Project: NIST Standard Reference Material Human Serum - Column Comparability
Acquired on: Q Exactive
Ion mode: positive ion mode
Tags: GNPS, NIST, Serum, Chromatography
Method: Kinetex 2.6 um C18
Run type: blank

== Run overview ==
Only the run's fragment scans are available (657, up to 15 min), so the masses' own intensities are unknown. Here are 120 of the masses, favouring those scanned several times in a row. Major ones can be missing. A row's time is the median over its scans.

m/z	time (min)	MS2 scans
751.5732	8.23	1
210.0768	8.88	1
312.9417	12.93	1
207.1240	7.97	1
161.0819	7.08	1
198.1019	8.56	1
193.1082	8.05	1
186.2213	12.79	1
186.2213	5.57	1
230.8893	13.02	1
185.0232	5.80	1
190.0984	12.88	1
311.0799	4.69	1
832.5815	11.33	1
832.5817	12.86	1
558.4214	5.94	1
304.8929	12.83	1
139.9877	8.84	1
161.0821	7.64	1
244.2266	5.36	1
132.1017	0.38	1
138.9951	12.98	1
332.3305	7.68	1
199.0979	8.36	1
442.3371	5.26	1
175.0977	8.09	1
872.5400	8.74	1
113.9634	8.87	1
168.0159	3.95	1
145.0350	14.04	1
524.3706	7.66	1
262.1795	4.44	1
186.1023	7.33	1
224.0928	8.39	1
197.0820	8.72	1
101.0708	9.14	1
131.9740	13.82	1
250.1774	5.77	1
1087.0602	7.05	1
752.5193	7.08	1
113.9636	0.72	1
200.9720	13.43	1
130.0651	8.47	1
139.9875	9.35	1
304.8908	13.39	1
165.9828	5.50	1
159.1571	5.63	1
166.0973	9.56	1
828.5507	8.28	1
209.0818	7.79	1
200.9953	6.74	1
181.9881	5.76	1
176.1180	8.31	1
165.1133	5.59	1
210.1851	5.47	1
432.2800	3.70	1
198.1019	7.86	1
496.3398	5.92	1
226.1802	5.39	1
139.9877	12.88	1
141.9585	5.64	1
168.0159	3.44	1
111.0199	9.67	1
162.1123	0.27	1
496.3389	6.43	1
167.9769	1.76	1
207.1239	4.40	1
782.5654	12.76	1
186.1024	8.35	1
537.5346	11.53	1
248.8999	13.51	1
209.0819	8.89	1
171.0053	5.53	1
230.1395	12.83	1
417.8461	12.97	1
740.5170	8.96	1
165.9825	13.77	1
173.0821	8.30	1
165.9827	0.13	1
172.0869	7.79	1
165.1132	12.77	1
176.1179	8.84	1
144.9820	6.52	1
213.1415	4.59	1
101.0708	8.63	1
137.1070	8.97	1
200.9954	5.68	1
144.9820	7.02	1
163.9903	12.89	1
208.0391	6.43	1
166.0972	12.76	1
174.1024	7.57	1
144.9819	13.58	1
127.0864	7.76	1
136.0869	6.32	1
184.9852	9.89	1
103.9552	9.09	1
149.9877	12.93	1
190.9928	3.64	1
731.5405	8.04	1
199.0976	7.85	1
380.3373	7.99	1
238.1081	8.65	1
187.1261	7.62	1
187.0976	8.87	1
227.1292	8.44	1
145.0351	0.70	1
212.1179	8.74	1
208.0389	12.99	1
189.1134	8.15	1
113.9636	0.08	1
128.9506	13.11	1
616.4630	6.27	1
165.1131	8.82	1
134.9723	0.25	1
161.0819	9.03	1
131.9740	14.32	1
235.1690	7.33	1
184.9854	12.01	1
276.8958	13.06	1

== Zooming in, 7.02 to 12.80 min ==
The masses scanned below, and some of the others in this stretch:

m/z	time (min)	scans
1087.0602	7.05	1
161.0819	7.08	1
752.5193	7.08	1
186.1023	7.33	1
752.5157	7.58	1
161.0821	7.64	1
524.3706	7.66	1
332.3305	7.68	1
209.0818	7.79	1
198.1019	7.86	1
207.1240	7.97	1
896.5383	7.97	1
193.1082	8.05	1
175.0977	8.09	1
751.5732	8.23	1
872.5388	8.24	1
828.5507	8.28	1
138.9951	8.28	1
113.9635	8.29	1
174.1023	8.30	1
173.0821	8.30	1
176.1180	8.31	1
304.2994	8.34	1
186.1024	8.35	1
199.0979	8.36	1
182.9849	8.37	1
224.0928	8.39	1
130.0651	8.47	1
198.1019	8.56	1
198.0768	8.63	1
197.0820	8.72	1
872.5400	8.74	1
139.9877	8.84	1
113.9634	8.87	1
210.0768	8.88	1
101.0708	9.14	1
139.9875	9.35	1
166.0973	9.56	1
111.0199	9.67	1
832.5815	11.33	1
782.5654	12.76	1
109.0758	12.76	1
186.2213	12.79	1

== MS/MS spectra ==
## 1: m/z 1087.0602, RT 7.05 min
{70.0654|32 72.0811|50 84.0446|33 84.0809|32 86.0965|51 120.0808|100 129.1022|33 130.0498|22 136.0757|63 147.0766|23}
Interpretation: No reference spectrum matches. Formula: undetermined.

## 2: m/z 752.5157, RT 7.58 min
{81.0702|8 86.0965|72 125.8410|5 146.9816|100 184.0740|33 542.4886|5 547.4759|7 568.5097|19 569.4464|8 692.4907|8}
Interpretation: Likely formula C40H76NO8P ([M+Na]+, ion C40H76NNaO8P+). Estimated probability 0.86. Class: Glycerophospholipids.
Assigned peaks: 568.5097: C38H66NO2+; 542.4886: C34H65NNaO2+; 146.9816: C2H5NaO4P+; 86.0965: C5H12N+; 81.0702: C6H9+

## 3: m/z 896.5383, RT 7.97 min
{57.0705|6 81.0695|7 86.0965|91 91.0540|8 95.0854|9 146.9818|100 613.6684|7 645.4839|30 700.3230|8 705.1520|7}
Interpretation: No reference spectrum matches. Formula: undetermined.

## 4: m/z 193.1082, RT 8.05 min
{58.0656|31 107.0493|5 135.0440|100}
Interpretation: Ion formula probably C9H13N4O+. Another ion of the same compound would help confirm this.

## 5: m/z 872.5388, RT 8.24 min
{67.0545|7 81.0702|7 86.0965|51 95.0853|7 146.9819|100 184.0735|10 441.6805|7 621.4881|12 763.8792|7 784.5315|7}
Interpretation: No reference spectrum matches. Formula: undetermined.

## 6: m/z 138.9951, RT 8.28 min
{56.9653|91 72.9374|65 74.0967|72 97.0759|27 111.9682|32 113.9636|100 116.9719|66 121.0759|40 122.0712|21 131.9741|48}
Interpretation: Likely inorganic or metal-containing ion. A better scan would help confirm this. Estimated probability 0.78.

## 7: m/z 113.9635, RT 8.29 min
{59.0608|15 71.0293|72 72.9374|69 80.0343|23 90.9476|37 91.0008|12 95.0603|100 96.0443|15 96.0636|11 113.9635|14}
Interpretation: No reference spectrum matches. Formula: undetermined.

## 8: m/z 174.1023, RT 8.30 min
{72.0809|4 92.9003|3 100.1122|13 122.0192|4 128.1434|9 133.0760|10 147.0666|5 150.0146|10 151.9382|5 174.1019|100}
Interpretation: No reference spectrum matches. Formula: undetermined.

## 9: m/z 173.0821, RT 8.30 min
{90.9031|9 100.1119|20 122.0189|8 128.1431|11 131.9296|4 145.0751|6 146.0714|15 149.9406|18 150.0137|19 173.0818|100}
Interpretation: Ion formula probably C9H9N4+. Another ion of the same compound would help confirm this.

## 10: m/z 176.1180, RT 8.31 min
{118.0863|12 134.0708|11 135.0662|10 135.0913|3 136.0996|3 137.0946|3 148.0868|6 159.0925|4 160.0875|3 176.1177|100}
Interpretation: Ion formula probably C10H14N3+. Estimated probability 0.76.
Assigned peaks: 176.1177: precursor; 160.0875: C9H10N3+ loss of CH4; 159.0925: C10H11N2+ loss of NH3; 148.0868: C8H10N3+ loss of C2H4; 137.0946: C7H11N3+•; 136.0996: C8H12N2+•; 135.0913: C8H11N2+ loss of C2H3N; 134.0708: C7H8N3+ loss of C3H6

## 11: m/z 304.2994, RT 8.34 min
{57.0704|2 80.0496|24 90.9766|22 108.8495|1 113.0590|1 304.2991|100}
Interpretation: [M]+ of C21H38N; probably Cetylpyridinium, CCCCCCCCCCCCCCCC[n+]1ccccc1 or a near isomer. Estimated probability 0.85. Class: Pyridines and derivatives.
Assigned peaks: 304.2991: precursor; 80.0496: C5H6N+; 57.0704: C4H9+
Candidates for C21H38N [M]+, with the chance of each: Cetylpyridinium, CCCCCCCCCCCCCCCC[n+]1ccccc1 0.47; not listed 0.53

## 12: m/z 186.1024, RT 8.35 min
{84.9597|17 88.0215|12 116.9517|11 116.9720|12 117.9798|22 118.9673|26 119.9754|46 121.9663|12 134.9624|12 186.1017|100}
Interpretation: Likely inorganic or metal-containing ion. Estimated probability 0.80.

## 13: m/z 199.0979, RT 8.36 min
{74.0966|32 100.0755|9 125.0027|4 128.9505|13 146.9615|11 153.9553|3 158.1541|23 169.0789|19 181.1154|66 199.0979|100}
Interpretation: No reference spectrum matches. Formula: undetermined.

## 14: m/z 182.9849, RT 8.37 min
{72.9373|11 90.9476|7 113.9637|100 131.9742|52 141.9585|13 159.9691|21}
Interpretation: Likely inorganic or metal-containing ion. Estimated probability 0.80.

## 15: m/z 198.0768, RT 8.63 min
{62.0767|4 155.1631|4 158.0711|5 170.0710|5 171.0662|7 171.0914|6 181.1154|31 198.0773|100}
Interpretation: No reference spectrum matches. Formula: undetermined. Precursor loses HCN to 171.0662.

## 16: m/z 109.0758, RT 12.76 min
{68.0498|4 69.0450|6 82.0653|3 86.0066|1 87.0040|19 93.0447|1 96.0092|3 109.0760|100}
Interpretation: Likely formula C6H8N2 ([M+H]+, ion C6H9N2+).

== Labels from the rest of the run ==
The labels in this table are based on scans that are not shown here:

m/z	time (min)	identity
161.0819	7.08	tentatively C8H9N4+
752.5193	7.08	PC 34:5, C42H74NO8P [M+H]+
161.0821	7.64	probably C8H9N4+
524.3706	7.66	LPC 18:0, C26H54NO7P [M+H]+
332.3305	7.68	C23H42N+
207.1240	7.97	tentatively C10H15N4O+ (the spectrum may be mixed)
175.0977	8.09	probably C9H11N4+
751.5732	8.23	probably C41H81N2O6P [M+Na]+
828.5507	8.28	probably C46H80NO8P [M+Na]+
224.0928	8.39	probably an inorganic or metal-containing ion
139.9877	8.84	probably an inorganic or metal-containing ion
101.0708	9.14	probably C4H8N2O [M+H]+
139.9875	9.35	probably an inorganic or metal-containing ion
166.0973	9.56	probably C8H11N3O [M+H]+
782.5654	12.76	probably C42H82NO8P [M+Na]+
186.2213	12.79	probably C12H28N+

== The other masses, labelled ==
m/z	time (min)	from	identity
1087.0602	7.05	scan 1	unknown
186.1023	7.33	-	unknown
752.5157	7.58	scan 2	probably C40H76NO8P [M+Na]+
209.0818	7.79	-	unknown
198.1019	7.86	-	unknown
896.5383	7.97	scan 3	unknown
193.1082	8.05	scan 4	tentatively C9H13N4O+
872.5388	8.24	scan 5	unknown
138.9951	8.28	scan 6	probably an inorganic or metal-containing ion
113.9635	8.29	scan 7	unknown
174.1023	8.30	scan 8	unknown
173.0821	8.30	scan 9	tentatively C9H9N4+
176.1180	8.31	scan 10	tentatively C10H14N3+
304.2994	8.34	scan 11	likely Cetylpyridinium or an isomer, C21H38N [M]+, usually a lab contaminant
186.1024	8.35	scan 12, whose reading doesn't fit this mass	unknown
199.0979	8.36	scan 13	unknown
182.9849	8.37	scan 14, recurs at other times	probably an inorganic or metal-containing ion (perhaps background, or a peak's tail)
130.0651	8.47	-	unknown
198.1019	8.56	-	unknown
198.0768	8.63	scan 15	unknown
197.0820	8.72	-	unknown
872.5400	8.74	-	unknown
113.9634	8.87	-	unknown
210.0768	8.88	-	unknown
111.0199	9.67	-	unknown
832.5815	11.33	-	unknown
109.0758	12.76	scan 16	probably C6H8N2 [M+H]+